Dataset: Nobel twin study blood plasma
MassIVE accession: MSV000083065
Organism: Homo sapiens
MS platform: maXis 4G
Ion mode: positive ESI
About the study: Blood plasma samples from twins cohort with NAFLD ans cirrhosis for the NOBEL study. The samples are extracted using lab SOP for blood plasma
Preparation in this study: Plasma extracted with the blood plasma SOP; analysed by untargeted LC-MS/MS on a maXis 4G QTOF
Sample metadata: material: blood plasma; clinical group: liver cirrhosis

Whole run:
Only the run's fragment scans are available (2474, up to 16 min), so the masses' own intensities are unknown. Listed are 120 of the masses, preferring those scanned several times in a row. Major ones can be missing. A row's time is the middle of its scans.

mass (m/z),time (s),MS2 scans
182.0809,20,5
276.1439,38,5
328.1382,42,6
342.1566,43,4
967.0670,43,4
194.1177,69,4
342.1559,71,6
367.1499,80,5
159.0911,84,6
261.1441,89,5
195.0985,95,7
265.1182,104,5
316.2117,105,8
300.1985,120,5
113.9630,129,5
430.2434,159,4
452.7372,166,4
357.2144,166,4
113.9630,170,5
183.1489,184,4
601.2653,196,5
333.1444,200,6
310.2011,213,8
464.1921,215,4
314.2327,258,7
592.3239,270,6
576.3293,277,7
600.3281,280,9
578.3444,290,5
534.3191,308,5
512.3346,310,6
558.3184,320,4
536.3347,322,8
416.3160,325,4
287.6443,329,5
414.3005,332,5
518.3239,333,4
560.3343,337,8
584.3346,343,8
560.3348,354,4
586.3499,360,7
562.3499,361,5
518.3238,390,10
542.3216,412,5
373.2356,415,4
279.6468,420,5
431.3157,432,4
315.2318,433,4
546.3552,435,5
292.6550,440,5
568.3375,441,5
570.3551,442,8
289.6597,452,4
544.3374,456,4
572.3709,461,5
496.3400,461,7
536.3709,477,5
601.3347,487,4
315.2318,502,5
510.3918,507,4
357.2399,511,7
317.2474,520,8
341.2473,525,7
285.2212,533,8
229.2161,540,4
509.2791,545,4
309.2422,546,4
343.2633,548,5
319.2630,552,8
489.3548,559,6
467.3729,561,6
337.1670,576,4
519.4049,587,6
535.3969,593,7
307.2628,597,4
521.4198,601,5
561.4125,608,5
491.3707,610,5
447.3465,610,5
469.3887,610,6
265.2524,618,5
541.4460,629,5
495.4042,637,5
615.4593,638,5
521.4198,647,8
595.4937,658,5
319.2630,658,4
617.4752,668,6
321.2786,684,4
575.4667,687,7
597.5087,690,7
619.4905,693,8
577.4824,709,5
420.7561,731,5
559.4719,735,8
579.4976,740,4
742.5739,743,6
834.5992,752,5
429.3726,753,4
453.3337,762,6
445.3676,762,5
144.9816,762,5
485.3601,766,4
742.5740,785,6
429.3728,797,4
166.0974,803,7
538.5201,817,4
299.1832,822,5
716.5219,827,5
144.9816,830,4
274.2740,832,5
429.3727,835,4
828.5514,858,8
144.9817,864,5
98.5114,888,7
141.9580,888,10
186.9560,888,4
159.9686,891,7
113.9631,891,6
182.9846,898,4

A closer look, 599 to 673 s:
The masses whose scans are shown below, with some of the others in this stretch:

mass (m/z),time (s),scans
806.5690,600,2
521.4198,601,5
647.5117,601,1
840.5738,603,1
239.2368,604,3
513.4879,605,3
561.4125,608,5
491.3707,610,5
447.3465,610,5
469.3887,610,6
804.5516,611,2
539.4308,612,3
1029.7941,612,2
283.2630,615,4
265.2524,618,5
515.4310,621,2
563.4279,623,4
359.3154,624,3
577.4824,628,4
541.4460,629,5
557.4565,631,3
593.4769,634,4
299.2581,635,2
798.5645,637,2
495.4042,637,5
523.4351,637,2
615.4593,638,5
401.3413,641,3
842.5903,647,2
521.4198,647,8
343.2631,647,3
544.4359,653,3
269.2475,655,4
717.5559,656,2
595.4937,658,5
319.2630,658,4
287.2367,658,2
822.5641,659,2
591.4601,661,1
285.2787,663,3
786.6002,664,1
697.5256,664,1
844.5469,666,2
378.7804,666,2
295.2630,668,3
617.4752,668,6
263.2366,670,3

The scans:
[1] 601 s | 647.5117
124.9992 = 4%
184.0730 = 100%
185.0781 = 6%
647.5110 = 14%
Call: Fragments are those of a sphingomyelin. Mass fits SM 30:1;O2, C35H71N2O6P, as [M+H]+. Sum composition; the individual chains are not resolved.
Annotated peaks:
- m/z 647.5110 C35H72N2O6P+ (precursor)
- m/z 184.0730 C5H15NO4P+
- m/z 124.9992 C2H6O4P+

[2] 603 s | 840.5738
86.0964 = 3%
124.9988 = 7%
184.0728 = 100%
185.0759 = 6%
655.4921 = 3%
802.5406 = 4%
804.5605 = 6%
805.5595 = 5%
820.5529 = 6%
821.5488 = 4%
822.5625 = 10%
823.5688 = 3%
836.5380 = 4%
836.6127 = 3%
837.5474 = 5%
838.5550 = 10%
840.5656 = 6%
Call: Best ion formula, uncertain: C44H84NNaO10P+. Another ion of the same compound would help confirm this. Estimated probability 0.64.
Annotated peaks:
- m/z 840.5656 C44H84NNaO10P+ (precursor)
- m/z 822.5625 C44H82NNaO9P+

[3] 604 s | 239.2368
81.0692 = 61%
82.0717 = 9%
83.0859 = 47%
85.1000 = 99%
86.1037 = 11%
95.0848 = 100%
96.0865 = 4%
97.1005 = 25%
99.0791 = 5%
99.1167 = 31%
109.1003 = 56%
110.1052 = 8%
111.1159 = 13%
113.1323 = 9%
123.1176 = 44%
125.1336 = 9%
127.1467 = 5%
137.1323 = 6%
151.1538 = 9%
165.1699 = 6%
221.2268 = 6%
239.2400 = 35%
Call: The ion is C16H31O+. Estimated probability 1.00. Class: Fatty Acyls. May be an in-source fragment.
Annotated peaks:
- m/z 137.1323 C10H17+
- m/z 113.1323 C8H17+
- m/z 111.1159 C8H15+
- m/z 109.1003 C8H13+
- m/z 99.1167 C7H15+
- m/z 97.1005 C7H13+
- m/z 95.0848 C7H11+
- m/z 85.1000 C6H13+
- m/z 83.0859 C6H11+
- m/z 81.0692 C6H9+

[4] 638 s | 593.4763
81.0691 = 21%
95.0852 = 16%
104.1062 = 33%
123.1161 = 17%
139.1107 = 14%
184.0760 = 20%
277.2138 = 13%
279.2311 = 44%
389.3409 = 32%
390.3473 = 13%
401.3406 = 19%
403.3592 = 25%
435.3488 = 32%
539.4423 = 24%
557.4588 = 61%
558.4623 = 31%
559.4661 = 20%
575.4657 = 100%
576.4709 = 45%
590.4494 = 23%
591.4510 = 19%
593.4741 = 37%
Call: The ion is C36H65O6+. Estimated probability 0.95.
Annotated peaks:
- m/z 593.4741 C36H65O6+ (precursor)
- m/z 575.4657 C36H63O5+
- m/z 558.4623 C36H62O4+•
- m/z 539.4423 C36H59O3+
- m/z 401.3406 C27H45O2+
- m/z 390.3473 C26H46O2+•
- m/z 389.3409 C26H45O2+
- m/z 279.2311 C18H31O2+
- m/z 139.1107 C9H15O+
- m/z 123.1161 C9H15+
- m/z 95.0852 C7H11+
- m/z 81.0691 C6H9+

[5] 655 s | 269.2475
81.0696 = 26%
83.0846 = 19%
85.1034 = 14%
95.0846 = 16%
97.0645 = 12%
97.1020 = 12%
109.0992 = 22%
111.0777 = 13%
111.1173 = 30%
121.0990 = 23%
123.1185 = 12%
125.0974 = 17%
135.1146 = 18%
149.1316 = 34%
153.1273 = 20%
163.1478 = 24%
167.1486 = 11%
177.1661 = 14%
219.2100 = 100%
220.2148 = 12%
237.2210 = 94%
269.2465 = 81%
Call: The ion is C17H33O2+. This scan alone may not settle the call. Estimated probability 0.98.
Annotated peaks:
- m/z 269.2465 C17H33O2+ (precursor)
- m/z 237.2210 C16H29O+
- m/z 219.2100 C16H27+
- m/z 153.1273 C10H17O+
- m/z 111.1173 C8H15+
- m/z 97.0645 C6H9O+
- m/z 95.0846 C7H11+
- m/z 83.0846 C6H11+
- m/z 81.0696 C6H9+

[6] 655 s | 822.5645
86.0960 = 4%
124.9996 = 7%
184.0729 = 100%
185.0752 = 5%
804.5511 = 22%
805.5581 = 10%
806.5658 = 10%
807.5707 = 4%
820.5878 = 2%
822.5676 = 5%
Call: Probably PC 38:6;O, C46H80NO9P, as [M+H]+. Estimated probability 0.90.
Annotated peaks:
- m/z 822.5676 C46H81NO9P+ (precursor)
- m/z 805.5581 C46H80NO8P+•
- m/z 804.5511 C46H79NO8P+
- m/z 184.0729 C5H15NO4P+
- m/z 124.9996 C2H6O4P+

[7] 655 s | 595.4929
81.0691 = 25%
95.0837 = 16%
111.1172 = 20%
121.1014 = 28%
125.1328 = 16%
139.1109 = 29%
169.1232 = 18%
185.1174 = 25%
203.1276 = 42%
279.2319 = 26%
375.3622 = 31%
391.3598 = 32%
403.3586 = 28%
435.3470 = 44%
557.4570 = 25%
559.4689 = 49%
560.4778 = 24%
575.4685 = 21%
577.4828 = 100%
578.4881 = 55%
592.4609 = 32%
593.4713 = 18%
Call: The ion is C36H67O6+. Estimated probability 0.91.
Annotated peaks:
- m/z 578.4881 C36H66O5+•
- m/z 577.4828 C36H65O5+
- m/z 560.4778 C36H64O4+•
- m/z 559.4689 C36H63O4+
- m/z 435.3470 C27H47O4+
- m/z 375.3622 C26H47O+
- m/z 279.2319 C18H31O2+
- m/z 203.1276 C10H19O4+
- m/z 185.1174 C10H17O3+
- m/z 139.1109 C9H15O+
- m/z 125.1328 C9H17+
- m/z 121.1014 C9H13+
- m/z 111.1172 C8H15+
- m/z 81.0691 C6H9+

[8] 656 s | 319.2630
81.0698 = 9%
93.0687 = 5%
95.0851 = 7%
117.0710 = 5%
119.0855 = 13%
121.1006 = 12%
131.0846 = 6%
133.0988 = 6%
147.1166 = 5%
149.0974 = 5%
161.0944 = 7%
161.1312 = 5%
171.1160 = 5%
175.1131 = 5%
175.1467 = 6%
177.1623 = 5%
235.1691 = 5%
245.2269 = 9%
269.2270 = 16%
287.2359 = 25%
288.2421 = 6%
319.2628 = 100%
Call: A weak lead: FA 20:4 methyl ester, C21H34O2, [M+H]+. Estimated probability 0.54.
Annotated peaks:
- m/z 319.2628 C21H35O2+ (precursor)
- m/z 287.2359 C20H31O+
- m/z 235.1691 C15H23O2+
- m/z 175.1467 C13H19+
- m/z 171.1160 C13H15+
- m/z 161.1312 C12H17+
- m/z 147.1166 C11H15+
- m/z 131.0846 C10H11+
- m/z 121.1006 C9H13+
- m/z 119.0855 C9H11+
- m/z 95.0851 C7H11+
- m/z 93.0687 C7H9+
- m/z 81.0698 C6H9+

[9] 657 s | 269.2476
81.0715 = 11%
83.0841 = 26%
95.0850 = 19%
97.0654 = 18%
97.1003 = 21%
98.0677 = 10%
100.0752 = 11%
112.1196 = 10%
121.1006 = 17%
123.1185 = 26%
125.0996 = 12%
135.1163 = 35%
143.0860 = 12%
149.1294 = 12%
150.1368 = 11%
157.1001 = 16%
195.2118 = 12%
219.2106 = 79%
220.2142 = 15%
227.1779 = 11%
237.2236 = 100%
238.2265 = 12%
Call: The ion is C17H33O2+. This scan alone may not settle the call.

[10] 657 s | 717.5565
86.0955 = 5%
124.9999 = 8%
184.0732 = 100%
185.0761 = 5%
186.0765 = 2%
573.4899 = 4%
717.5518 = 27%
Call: Best ion formula, uncertain: C39H78N2O7P+.
Annotated peaks:
- m/z 717.5518 C39H78N2O7P+ (precursor)
- m/z 184.0732 C5H15NO4P+
- m/z 124.9999 C2H6O4P+
- m/z 86.0955 C5H12N+

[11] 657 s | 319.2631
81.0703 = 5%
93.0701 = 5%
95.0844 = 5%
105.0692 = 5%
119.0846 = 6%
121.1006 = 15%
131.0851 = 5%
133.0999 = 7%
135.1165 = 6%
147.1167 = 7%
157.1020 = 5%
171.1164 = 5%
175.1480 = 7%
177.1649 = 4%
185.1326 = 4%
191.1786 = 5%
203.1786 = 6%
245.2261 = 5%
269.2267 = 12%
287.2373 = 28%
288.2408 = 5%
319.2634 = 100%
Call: A weak lead: FA 20:4 methyl ester, C21H34O2, [M+H]+. Estimated probability 0.55.
Annotated peaks:
- m/z 319.2634 C21H35O2+ (precursor)
- m/z 287.2373 C20H31O+
- m/z 269.2267 C20H29+
- m/z 245.2261 C18H29+
- m/z 203.1786 C15H23+
- m/z 191.1786 C14H23+
- m/z 175.1480 C13H19+
- m/z 171.1164 C13H15+
- m/z 147.1167 C11H15+
- m/z 135.1165 C10H15+
- m/z 133.0999 C10H13+
- m/z 131.0851 C10H11+
- m/z 121.1006 C9H13+
- m/z 119.0846 C9H11+
- m/z 105.0692 C8H9+
- m/z 95.0844 C7H11+
- m/z 93.0701 C7H9+
- m/z 81.0703 C6H9+

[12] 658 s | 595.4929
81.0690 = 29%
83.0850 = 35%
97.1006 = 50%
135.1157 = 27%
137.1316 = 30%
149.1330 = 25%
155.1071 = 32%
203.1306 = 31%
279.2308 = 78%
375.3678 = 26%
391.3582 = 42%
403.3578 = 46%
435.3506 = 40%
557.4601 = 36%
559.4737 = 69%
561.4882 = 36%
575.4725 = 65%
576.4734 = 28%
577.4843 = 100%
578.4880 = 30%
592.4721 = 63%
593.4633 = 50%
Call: The ion is C36H67O6+.

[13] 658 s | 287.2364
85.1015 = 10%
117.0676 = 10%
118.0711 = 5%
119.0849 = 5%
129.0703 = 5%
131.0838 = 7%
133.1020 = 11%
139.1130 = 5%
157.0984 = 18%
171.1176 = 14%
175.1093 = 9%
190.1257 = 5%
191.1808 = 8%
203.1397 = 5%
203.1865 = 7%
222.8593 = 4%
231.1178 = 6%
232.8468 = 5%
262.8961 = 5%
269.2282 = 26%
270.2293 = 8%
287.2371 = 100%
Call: The ion is C20H31O+. May be an in-source fragment.

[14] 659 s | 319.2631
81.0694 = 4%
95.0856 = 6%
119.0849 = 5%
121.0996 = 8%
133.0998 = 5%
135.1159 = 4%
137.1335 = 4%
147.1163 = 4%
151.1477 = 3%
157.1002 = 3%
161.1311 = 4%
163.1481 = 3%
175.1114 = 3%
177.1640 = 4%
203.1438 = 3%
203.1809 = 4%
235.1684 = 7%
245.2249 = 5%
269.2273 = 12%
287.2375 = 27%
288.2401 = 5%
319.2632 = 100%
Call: A weak lead: FA 20:4 methyl ester, C21H34O2, [M+H]+. Estimated probability 0.54.
Annotated peaks:
- m/z 319.2632 C21H35O2+ (precursor)
- m/z 245.2249 C18H29+
- m/z 235.1684 C15H23O2+
- m/z 177.1640 C13H21+
- m/z 175.1114 C12H15O+
- m/z 163.1481 C12H19+
- m/z 161.1311 C12H17+
- m/z 157.1002 C12H13+
- m/z 151.1477 C11H19+
- m/z 147.1163 C11H15+
- m/z 135.1159 C10H15+
- m/z 119.0849 C9H11+
- m/z 95.0856 C7H11+
- m/z 81.0694 C6H9+

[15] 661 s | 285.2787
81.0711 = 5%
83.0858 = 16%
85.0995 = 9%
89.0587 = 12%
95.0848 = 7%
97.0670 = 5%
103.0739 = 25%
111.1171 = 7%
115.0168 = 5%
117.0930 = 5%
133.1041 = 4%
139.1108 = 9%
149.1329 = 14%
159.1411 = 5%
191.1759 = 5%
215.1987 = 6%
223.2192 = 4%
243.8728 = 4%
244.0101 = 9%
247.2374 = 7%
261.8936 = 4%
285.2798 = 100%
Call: Small ions: 111.1171 C8H15+, 83.0858 C6H11+. Formula: undetermined. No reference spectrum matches.

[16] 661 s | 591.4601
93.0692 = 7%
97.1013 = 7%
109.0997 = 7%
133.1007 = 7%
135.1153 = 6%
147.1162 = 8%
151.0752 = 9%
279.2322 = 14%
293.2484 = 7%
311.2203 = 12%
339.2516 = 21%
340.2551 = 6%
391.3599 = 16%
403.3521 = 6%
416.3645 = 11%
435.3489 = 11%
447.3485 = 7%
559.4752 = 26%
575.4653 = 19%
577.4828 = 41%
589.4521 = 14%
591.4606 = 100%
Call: Best ion formula, uncertain: C34H64NaO6+. Another ion of the same compound would help confirm this.

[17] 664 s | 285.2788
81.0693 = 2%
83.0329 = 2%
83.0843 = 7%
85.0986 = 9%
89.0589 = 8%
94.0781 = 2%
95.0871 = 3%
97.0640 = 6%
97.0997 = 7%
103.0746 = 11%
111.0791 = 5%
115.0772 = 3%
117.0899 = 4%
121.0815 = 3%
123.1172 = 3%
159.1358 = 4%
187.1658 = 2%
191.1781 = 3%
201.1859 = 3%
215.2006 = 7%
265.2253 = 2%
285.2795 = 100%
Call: Tentatively Methyl heptadecanoate, CCCCCCCCCCCCCCCCC(=O)OC or a related isomer (C18H36O2, [M+H]+).

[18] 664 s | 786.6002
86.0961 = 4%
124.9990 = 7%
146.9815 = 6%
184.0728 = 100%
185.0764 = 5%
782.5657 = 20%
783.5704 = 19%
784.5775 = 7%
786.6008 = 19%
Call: The ion is C44H85NO8P+. Estimated probability 0.98. Class: Glycerophospholipids. This scan alone may not settle the call.
Annotated peaks:
- m/z 786.6008 C44H85NO8P+ (precursor)
- m/z 184.0728 C5H15NO4P+
- m/z 124.9990 C2H6O4P+

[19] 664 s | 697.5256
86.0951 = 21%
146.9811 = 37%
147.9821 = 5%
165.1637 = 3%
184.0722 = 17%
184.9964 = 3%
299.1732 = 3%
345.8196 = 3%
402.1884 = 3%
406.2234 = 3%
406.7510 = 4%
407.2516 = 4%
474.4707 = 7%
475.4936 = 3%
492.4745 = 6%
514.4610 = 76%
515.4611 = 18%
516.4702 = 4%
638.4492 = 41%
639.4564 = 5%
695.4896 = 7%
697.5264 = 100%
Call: [M+Na]+ of SM 32:1;O2, C37H75N2O6P. Estimated probability 0.93.
Annotated peaks:
- m/z 697.5264 C37H75N2NaO6P+ (precursor)
- m/z 638.4492 C34H66NNaO6P+
- m/z 514.4610 C34H60NO2+
- m/z 475.4936 C30H64N2Na+
- m/z 184.9964 C5H7NaO4P+
- m/z 146.9811 C2H5NaO4P+

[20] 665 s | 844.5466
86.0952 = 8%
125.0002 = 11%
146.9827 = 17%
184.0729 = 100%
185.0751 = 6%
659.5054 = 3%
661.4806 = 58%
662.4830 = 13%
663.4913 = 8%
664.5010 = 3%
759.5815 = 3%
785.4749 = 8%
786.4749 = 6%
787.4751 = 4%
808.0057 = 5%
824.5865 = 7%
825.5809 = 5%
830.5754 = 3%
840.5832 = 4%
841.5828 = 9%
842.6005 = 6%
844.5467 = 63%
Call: The ion is C46H80NNaO9P+. Estimated probability 0.95. Class: Glycerophospholipids. Another ion of the same compound would help confirm this.
Annotated peaks:
- m/z 844.5467 C46H80NNaO9P+ (precursor)
- m/z 86.0952 C5H12N+

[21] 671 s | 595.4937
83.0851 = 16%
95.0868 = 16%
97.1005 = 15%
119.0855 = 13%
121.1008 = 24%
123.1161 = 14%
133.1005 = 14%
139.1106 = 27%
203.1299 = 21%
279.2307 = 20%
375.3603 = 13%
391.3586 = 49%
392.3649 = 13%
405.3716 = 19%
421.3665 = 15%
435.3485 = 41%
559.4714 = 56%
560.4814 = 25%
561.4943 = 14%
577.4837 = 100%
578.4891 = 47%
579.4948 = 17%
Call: The ion is C36H67O6+. Estimated probability 0.91.
Annotated peaks:
- m/z 559.4714 C36H63O4+
- m/z 421.3665 C27H49O3+
- m/z 405.3716 C27H49O2+
- m/z 375.3603 C26H47O+
- m/z 279.2307 C18H31O2+
- m/z 139.1106 C9H15O+
- m/z 133.1005 C10H13+
- m/z 123.1161 C9H15+
- m/z 121.1008 C9H13+
- m/z 119.0855 C9H11+
- m/z 97.1005 C7H13+
- m/z 83.0851 C6H11+

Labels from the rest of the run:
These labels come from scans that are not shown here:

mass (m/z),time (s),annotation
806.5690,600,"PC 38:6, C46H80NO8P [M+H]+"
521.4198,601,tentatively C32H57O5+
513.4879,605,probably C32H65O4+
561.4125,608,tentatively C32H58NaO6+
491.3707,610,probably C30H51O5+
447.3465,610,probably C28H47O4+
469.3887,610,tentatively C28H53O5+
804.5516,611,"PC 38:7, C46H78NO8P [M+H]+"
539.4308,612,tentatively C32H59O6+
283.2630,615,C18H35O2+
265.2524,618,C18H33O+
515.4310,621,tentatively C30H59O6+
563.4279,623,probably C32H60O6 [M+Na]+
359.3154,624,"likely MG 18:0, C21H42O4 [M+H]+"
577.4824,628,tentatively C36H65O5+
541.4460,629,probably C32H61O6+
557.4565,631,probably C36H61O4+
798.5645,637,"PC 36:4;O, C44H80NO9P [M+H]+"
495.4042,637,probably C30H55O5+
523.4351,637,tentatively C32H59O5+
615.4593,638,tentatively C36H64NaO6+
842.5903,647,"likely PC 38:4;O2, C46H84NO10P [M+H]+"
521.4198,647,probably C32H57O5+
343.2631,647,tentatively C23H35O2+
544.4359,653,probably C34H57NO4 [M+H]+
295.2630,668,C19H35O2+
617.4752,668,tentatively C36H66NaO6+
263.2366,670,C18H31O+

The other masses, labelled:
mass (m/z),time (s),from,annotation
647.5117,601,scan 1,"SM 30:1;O2, C35H71N2O6P [M+H]+"
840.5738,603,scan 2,tentatively C44H84NNaO10P+
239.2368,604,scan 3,C16H31O+
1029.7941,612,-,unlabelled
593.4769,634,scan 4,C36H65O6+
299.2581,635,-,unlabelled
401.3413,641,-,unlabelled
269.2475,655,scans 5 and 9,probably C17H33O2+
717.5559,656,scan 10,tentatively C39H78N2O7P+
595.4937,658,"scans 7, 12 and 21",C36H67O6+
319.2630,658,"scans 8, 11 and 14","tentatively FA 20:4 methyl ester, C21H34O2 [M+H]+"
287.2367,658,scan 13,probably C20H31O+
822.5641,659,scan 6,"likely PC 38:6;O, C46H80NO9P [M+H]+"
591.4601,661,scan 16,tentatively C34H64NaO6+
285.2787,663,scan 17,"tentatively Methyl heptadecanoate or an isomer, C18H36O2 [M+H]+, often an added standard"
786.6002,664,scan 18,probably C44H85NO8P+
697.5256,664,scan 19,"SM 32:1;O2, C37H75N2O6P [M+Na]+"
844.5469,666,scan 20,probably C46H80NNaO9P+
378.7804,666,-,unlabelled